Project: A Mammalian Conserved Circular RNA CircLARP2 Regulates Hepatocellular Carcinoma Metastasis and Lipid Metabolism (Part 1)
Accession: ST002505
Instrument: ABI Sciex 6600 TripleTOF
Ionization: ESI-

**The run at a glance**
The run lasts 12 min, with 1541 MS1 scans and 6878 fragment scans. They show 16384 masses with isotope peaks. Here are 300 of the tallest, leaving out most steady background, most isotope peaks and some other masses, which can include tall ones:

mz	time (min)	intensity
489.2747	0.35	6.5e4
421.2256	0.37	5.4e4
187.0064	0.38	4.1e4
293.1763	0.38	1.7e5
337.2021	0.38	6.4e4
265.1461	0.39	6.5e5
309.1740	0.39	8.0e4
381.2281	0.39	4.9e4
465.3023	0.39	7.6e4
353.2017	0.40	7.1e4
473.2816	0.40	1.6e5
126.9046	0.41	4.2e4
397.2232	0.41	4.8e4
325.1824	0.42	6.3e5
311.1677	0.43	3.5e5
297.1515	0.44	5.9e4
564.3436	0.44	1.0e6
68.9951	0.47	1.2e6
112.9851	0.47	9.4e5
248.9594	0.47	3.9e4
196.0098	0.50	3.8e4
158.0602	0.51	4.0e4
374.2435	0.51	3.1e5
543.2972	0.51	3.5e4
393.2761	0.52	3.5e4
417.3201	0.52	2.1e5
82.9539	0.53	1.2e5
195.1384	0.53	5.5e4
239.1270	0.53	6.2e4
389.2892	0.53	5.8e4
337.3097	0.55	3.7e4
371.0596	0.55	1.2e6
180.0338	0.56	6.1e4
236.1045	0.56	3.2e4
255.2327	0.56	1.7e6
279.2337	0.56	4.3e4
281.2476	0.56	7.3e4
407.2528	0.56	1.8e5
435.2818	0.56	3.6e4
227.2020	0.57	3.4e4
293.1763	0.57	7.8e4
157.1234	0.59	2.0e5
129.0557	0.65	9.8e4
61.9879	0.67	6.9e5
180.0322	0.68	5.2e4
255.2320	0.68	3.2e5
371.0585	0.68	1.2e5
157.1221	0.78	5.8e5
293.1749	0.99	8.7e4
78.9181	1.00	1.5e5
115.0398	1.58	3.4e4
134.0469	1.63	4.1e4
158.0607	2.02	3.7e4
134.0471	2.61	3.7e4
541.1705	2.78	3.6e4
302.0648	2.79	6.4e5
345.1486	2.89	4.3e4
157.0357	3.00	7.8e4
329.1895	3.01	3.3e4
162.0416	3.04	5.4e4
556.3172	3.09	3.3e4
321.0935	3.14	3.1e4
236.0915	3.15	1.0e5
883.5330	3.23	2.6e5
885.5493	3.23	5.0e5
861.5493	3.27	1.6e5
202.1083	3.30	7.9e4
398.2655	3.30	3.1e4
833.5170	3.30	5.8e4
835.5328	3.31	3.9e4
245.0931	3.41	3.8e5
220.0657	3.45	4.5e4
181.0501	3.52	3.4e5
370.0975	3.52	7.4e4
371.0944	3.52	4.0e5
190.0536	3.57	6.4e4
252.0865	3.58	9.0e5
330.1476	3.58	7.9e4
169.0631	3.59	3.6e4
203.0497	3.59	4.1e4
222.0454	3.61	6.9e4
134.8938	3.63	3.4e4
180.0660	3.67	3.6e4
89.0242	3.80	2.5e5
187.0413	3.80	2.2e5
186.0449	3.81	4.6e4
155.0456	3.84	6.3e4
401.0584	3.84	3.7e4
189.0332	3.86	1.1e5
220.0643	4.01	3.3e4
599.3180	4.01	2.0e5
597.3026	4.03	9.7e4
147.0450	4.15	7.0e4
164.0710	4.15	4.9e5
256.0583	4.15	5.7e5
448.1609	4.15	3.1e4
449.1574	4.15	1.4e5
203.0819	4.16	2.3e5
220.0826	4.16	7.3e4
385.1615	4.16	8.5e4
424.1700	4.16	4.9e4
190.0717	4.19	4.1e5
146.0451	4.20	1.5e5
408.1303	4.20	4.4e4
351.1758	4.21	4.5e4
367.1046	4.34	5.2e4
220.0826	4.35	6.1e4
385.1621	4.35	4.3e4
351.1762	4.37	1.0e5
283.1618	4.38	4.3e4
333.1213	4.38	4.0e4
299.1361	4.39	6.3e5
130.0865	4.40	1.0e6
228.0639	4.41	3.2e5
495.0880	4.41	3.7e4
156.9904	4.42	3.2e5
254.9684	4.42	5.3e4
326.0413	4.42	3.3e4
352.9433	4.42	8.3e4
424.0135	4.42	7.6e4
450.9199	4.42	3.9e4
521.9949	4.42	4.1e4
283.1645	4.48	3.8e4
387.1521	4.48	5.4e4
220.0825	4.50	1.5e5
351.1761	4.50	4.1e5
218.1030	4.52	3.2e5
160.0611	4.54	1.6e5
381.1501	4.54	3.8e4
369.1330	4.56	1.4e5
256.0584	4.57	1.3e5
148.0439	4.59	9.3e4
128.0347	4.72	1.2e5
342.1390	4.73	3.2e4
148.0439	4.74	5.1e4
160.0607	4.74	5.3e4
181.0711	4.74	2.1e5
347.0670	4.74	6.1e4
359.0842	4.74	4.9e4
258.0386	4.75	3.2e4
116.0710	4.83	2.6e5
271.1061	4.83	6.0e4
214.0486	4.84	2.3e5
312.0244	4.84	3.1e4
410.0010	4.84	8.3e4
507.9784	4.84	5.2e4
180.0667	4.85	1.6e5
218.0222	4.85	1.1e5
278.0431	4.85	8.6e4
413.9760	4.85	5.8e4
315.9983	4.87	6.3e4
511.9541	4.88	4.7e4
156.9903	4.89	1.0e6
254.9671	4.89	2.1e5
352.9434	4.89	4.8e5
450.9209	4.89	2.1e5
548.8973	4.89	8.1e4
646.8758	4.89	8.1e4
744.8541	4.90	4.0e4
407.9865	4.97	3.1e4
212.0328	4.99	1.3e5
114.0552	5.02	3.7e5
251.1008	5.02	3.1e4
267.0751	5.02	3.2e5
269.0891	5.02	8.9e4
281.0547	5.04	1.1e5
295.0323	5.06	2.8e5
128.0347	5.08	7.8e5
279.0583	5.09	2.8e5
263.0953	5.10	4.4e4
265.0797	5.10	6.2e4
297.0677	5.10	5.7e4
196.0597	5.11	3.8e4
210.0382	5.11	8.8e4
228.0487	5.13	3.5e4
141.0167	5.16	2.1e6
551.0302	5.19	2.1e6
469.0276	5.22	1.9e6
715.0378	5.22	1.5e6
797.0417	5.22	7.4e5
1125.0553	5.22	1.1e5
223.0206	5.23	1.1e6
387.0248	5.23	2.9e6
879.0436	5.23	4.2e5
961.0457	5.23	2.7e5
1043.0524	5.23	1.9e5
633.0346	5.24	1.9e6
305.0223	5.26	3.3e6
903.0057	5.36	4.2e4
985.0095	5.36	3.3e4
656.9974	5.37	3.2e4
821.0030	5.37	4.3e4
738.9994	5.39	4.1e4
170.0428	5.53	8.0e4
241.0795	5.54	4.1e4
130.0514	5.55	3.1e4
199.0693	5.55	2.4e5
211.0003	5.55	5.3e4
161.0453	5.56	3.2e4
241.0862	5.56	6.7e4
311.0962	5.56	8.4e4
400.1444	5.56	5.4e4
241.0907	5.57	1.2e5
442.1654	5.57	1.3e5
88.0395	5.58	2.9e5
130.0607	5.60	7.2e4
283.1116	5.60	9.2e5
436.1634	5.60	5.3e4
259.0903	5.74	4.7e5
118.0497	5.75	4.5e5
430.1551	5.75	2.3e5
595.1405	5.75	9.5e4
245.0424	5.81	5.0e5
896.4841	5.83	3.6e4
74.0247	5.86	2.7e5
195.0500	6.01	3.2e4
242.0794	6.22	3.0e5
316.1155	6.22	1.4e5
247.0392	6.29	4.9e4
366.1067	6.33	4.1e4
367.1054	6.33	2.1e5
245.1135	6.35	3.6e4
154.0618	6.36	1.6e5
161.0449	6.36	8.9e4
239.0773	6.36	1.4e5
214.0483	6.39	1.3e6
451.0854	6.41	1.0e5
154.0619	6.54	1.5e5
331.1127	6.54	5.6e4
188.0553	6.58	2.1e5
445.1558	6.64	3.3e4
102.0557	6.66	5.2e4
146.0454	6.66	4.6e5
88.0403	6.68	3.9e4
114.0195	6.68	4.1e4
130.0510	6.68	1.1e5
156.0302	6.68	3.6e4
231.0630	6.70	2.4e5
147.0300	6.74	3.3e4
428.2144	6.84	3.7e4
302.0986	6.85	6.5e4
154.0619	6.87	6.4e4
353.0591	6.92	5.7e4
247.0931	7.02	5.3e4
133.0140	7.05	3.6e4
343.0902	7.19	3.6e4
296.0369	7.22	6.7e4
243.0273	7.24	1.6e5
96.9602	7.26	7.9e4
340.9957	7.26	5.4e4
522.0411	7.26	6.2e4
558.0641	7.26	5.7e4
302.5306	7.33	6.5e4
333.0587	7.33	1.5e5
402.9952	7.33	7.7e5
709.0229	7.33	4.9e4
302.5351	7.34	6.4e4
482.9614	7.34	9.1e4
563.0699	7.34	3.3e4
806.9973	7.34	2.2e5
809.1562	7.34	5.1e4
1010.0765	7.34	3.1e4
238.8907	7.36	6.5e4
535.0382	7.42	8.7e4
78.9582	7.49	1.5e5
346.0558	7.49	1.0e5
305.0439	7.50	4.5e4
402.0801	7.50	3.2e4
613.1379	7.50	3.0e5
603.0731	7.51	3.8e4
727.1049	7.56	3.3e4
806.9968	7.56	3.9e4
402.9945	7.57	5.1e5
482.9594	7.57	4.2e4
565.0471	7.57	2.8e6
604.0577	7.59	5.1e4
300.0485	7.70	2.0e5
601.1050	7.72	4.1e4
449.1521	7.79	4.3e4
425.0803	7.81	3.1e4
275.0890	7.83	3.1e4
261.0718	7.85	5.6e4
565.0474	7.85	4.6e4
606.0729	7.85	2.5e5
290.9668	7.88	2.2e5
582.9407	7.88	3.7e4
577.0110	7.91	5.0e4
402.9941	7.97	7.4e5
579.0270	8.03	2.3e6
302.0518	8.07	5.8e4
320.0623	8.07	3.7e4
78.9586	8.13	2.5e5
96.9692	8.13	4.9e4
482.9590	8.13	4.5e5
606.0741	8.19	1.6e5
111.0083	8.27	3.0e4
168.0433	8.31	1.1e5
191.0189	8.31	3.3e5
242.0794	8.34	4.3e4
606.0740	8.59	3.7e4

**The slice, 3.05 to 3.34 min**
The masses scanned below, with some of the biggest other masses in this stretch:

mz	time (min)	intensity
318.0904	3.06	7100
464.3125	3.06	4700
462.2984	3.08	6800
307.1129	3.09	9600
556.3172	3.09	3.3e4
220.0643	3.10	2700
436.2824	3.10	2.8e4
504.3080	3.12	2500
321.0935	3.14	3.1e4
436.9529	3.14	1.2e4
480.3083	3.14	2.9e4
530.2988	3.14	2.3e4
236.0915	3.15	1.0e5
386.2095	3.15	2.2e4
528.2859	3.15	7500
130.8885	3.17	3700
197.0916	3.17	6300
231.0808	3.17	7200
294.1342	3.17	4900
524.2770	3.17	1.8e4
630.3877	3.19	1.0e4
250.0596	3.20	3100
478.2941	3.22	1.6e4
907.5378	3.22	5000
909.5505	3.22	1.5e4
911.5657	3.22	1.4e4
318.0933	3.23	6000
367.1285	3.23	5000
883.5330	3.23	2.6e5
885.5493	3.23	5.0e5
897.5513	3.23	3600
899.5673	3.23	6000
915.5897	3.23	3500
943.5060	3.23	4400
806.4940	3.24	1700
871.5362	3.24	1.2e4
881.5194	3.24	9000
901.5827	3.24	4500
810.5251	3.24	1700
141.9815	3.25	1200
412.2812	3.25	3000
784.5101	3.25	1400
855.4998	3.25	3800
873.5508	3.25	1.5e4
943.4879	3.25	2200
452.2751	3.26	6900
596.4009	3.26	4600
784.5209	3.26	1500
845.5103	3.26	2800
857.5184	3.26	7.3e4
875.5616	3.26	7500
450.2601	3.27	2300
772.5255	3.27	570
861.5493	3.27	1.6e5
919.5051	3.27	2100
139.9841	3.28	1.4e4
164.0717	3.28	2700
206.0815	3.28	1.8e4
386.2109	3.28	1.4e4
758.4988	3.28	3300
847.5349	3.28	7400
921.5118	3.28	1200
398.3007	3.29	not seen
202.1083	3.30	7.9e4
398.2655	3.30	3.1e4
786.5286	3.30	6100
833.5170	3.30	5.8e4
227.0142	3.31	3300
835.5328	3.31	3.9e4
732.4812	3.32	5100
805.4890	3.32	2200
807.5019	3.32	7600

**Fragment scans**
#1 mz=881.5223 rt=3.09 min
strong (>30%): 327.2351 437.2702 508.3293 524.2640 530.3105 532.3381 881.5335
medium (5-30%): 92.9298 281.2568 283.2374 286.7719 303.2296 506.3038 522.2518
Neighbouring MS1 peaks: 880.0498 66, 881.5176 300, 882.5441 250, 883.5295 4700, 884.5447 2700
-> Tentative composition C47H78O13P-. Confidence 0.77.
Peak assignments: 327.2351: C22H31O2-

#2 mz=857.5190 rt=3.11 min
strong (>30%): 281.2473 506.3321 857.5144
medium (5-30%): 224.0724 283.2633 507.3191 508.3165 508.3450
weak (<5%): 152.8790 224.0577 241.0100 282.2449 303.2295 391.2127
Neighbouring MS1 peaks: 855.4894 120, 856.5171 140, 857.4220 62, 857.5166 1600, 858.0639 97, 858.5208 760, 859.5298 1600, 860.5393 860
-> Tentative composition C45H78O13P-. Confidence 0.74.
Peak assignments: 857.5144: C45H78O13P- precursor; 507.3191: C25H47O10-; 283.2633: C18H35O2-; 281.2473: C18H33O2-

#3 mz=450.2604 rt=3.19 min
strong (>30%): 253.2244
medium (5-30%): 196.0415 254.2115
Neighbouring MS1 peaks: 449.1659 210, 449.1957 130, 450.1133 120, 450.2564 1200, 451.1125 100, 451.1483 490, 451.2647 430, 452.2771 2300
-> Tentative composition C21H41NO7P-. A better scan would help confirm this.

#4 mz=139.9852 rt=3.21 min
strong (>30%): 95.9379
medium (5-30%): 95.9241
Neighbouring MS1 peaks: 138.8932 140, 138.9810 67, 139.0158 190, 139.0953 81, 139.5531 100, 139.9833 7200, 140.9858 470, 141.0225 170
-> Composition C2H6NO2S2-; not identified further. A better scan would help confirm this. Much of the strong signal is not assigned to this ion.

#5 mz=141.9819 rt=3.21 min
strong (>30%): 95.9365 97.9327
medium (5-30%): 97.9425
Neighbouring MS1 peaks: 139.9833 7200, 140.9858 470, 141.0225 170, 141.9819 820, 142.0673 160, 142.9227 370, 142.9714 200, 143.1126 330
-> Tentative composition C2H6NO2S2-. The selected precursor is its M+2 isotope peak.

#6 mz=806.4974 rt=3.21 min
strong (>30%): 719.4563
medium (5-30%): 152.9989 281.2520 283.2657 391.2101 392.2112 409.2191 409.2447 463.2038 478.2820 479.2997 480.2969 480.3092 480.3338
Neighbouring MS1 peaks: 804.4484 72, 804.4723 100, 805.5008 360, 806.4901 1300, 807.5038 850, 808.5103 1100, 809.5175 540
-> Tentative composition C44H73NO10P-.

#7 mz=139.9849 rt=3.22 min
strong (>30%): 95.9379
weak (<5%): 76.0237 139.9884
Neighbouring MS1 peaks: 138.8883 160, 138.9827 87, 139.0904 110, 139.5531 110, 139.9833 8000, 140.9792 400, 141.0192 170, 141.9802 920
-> Tentative composition C2H6NO2S2-. A better scan would help confirm this. Much of the strong signal is not assigned to this ion.

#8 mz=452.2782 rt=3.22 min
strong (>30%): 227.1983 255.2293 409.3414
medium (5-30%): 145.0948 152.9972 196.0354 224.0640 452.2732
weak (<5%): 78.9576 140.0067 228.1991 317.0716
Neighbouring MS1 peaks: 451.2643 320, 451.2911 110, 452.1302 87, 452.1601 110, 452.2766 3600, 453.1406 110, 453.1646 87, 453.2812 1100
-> Composition C21H43NO7P-; not identified further. A better scan would help confirm this.

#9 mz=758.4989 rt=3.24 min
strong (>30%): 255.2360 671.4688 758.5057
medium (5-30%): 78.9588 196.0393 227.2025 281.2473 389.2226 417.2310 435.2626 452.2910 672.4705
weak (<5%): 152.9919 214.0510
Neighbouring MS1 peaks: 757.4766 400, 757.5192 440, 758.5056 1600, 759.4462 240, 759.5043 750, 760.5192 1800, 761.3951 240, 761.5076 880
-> Composition C40H73NO10P-; not identified further. Confidence 0.98. Class: Glycerophospholipids.
Peak assignments: 758.5057: C40H73NO10P- precursor; 452.2910: C25H43NO4P-; 389.2226: C23H34O3P-; 281.2473: C18H33O2-; 227.2025: C14H27O2-; 214.0510: C12H8NO3-; 78.9588: O3P-

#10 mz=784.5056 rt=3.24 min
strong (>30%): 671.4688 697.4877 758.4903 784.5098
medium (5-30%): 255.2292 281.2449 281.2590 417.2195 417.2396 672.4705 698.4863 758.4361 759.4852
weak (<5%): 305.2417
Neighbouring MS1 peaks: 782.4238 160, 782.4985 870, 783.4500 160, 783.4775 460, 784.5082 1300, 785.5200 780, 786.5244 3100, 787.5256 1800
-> Tentatively the lipid PS 36:3 (C42H76NO10P, [M-H]-). A better scan would help confirm this. Confidence 0.69.
Peak assignments: 784.5098: C42H75NO10P- precursor; 758.4903: C40H73NO10P- loss of C2H2

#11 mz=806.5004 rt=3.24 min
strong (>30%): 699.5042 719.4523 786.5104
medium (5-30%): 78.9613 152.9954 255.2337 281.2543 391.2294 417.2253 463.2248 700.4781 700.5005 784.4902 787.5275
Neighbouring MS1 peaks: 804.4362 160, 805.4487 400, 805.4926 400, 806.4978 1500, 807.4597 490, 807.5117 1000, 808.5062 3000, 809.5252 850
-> Comes out with scan 10, and together they fit one molecule, C42H76NO10P, as [M-H]- there and [M+Na-2H]- here. From this scan alone: Tentative composition C44H73NO10P-. A better scan would help confirm this.

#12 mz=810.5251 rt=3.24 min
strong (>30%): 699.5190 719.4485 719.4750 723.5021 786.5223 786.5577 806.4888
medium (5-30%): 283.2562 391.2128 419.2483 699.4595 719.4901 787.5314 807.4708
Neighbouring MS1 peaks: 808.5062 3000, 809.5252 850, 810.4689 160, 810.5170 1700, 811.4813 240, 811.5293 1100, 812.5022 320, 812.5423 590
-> Tentative composition C44H77NO10P-.

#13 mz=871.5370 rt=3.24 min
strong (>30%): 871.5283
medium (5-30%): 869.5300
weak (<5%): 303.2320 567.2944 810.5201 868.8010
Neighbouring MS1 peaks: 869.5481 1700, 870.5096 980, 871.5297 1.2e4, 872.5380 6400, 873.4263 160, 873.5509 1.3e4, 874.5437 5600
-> Tentative composition C46H80O13P-. A better scan would help confirm this.

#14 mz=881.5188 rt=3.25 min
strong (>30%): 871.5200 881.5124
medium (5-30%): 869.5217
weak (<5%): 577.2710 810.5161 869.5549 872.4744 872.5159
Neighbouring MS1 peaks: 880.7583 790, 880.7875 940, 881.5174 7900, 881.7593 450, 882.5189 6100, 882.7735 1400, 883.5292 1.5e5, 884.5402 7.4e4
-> Tentative composition C47H78O13P-. A better scan would help confirm this.

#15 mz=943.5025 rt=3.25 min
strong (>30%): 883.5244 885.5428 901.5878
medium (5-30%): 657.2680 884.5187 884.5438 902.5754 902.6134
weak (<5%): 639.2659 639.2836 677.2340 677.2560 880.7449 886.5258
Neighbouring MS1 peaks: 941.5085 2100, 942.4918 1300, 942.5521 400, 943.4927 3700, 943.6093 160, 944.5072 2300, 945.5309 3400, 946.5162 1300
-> Tentative composition C49H81ClO13P-. Another ion of the same compound would help confirm this.

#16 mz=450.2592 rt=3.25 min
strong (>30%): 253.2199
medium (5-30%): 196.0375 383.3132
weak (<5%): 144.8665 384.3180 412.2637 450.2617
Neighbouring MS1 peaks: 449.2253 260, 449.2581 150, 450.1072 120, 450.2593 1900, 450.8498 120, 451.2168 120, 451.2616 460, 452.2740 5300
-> Tentative composition C21H41NO7P-.

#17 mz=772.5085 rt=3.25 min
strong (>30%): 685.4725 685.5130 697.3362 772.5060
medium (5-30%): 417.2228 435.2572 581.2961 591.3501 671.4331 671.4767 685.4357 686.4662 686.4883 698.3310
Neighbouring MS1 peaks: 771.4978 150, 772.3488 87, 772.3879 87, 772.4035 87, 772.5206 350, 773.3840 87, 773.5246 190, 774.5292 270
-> Tentative composition C41H75NO10P-. A better scan would help confirm this.

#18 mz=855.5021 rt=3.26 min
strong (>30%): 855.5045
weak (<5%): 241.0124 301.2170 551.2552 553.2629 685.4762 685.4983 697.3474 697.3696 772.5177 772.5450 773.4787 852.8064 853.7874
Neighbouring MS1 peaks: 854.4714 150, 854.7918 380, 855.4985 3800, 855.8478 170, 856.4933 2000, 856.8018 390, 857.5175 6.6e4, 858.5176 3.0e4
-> Tentative composition C45H76O13P-.

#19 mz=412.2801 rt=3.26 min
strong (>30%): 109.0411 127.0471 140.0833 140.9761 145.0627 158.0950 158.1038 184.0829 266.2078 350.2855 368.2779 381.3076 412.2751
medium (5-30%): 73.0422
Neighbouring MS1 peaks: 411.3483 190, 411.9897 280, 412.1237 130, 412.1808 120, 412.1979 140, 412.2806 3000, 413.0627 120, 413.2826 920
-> Low-mass fragments fit 73.0422 C2H5N2O-.

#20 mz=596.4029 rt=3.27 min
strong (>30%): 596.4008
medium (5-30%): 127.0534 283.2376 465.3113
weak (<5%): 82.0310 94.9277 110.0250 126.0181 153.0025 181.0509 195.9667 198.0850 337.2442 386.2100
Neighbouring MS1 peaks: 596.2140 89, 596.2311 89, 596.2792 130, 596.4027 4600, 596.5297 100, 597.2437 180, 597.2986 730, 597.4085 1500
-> Low-mass fragments fit 110.0250 C5H4NO2-, 82.0310 C4H4NO-.

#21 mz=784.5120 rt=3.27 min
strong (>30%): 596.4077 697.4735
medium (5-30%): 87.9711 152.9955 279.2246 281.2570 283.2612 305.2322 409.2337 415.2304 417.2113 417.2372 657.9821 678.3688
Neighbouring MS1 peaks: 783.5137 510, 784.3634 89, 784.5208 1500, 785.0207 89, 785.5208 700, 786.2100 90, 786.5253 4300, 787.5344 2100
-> Tentative composition C42H75NO10P-.

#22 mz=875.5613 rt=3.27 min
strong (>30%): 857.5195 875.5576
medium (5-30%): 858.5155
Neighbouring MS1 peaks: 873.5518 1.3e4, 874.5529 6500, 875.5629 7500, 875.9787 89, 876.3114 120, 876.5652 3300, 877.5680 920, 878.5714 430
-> Tentative composition C46H84O13P-. A better scan would help confirm this. Much of the strong signal is not assigned to this ion.

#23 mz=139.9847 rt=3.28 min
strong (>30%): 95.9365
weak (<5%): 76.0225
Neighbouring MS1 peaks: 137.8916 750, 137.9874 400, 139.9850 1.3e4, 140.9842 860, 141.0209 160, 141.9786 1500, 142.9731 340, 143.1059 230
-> Tentative composition C2H6NO2S2-. A better scan would help confirm this. Much of the strong signal is not assigned to this ion.

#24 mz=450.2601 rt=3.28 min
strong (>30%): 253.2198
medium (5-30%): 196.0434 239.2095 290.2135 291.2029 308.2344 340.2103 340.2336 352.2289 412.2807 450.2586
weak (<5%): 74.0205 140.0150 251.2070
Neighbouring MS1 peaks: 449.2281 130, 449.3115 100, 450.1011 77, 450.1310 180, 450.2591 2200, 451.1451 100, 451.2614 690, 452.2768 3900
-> Tentative composition C21H41NO7P-. A better scan would help confirm this.

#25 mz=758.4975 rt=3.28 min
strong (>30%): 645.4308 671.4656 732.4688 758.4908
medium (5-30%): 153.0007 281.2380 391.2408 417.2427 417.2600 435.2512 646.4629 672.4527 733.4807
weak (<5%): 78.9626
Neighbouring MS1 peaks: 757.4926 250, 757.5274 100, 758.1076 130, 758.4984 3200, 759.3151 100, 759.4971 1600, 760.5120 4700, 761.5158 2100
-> C40H73NO10P-; most likely C40H74NO10P as [M-H]-. No structure assigned. Confidence 0.83. Class: Glycerophospholipids.
Peak assignments: 758.4908: C40H73NO10P- precursor; 671.4656: C37H68O8P- loss of C3H5NO2; 435.2512: C21H40O7P-; 417.2600: C18H42O8P-; 417.2427: C21H38O6P-

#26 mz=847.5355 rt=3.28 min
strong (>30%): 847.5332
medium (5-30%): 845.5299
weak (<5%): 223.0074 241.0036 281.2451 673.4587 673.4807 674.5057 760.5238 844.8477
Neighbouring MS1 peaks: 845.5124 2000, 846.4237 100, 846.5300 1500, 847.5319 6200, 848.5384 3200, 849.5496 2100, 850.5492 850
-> Tentative composition C44H80O13P-. A better scan would help confirm this.

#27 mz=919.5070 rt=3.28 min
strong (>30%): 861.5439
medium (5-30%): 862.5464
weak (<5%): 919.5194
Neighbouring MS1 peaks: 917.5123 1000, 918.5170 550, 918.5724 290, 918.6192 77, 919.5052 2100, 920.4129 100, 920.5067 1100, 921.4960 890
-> Tentative composition C47H81ClO13P-. Another ion of the same compound would help confirm this. Much of the strong signal is not assigned to this ion.

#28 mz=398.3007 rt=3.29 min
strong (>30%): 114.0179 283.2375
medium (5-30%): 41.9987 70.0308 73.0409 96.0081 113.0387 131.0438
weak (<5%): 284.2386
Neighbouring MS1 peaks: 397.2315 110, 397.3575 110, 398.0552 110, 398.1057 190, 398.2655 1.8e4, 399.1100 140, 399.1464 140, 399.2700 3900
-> Low-mass fragments fit 73.0409 C2H5N2O-, 70.0308 C3H4NO-.

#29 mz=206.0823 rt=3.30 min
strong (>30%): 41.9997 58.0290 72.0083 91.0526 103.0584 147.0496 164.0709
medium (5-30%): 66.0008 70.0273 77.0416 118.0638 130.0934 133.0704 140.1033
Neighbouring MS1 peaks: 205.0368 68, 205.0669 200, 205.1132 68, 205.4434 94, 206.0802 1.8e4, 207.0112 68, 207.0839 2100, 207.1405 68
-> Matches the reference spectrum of N-acetylphenylalanine. Formula C11H13NO3, ion [M-H]-, structure CC(=O)NC(Cc1ccccc1)C(=O)O. Class: Organic acids and derivatives > Carboxylic acids and derivatives.
Peak assignments: 164.0709: C9H10NO2- loss of C2H2O; 72.0083: C2H2NO2-; 58.0290: C2H4NO-; 41.9997: CNO- cyanate

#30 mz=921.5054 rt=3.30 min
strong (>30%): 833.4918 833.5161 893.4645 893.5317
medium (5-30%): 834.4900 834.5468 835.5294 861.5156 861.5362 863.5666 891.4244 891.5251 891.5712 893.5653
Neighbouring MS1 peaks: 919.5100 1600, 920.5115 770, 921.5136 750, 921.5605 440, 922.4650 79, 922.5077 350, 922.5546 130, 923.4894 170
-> Tentative composition C43H77F3O15P-. Another ion of the same compound would help confirm this.

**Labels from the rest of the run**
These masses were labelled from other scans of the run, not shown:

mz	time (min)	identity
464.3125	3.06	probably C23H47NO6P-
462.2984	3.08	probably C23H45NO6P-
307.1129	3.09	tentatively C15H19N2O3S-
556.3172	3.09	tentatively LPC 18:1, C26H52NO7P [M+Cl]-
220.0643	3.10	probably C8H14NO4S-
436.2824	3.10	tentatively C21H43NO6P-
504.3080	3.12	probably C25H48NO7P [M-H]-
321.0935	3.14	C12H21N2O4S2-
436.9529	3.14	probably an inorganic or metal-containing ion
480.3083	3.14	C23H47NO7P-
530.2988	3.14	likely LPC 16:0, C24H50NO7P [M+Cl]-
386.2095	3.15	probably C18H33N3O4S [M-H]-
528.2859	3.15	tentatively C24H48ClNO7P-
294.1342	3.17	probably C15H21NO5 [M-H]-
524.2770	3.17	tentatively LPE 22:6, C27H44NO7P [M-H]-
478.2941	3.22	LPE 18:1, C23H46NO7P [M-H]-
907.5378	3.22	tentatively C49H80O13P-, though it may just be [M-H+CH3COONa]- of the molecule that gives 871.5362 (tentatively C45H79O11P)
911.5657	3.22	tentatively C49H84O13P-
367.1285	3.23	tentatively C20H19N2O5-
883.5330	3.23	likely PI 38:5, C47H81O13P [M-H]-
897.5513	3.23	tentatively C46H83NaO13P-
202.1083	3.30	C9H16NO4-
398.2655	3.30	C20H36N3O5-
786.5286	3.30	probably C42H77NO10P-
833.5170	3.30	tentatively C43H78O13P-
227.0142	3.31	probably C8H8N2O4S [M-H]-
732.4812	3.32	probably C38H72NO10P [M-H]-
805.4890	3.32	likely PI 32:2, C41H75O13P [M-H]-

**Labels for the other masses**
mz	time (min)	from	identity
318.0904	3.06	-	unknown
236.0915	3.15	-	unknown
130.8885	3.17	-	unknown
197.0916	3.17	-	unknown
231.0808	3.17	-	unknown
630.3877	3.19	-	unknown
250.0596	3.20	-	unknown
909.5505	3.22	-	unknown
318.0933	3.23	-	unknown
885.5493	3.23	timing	probably [M+CH3COO]- of the molecule that gives 871.5362 (tentatively C45H79O11P)
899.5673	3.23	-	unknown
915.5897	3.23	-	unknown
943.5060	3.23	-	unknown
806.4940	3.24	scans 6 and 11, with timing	tentatively C44H73NO10P-, though it may just be [M+Na-2H]- of the molecule that gives 784.5101 (tentatively PS 36:3)
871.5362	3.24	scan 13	tentatively C46H80O13P-, which with 885.5493 fits [M+HCOO]- of C45H79O11P
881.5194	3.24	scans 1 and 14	tentatively C47H78O13P-
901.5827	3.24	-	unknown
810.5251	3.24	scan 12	tentatively C44H77NO10P-
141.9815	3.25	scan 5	perhaps an isotope peak of C2H6NO2S2-
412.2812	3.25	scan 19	unknown
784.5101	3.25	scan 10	tentatively PS 36:3, C42H76NO10P [M-H]-
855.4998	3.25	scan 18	tentatively C45H76O13P-
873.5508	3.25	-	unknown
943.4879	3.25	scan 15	tentatively C49H81ClO13P-
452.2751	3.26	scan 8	probably C21H43NO7P-
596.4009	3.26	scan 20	unknown
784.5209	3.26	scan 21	tentatively C42H75NO10P-
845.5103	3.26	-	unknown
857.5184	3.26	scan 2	tentatively C45H78O13P-
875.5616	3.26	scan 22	tentatively C46H84O13P- (the spectrum may be mixed)
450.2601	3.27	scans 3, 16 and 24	tentatively C21H41NO7P-
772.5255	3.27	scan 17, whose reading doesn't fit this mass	unknown
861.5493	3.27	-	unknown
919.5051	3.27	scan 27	tentatively C47H81ClO13P- (the spectrum may be mixed)
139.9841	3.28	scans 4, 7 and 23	probably C2H6NO2S2- (the spectrum may be mixed)
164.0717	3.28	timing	probably an in-source fragment of the molecule that gives 206.0815 (putatively N-acetylphenylalanine)
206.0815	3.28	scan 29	putatively N-acetylphenylalanine, C11H13NO3 [M-H]-
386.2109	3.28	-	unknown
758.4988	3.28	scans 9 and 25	probably C40H74NO10P [M-H]-
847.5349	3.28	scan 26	tentatively C44H80O13P-
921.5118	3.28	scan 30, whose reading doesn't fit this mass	unknown
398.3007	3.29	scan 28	unknown
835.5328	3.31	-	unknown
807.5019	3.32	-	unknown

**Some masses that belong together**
- At 3.24 min, 2 masses probably come from one molecule, C45H79O11P: 871.5362 [M+HCOO]- and 885.5493 [M+CH3COO]-.
- At 3.28 min, 2 masses probably come from one molecule, putatively N-acetylphenylalanine (C11H13NO3): 206.0815 [M-H]- and 164.0717 fragment.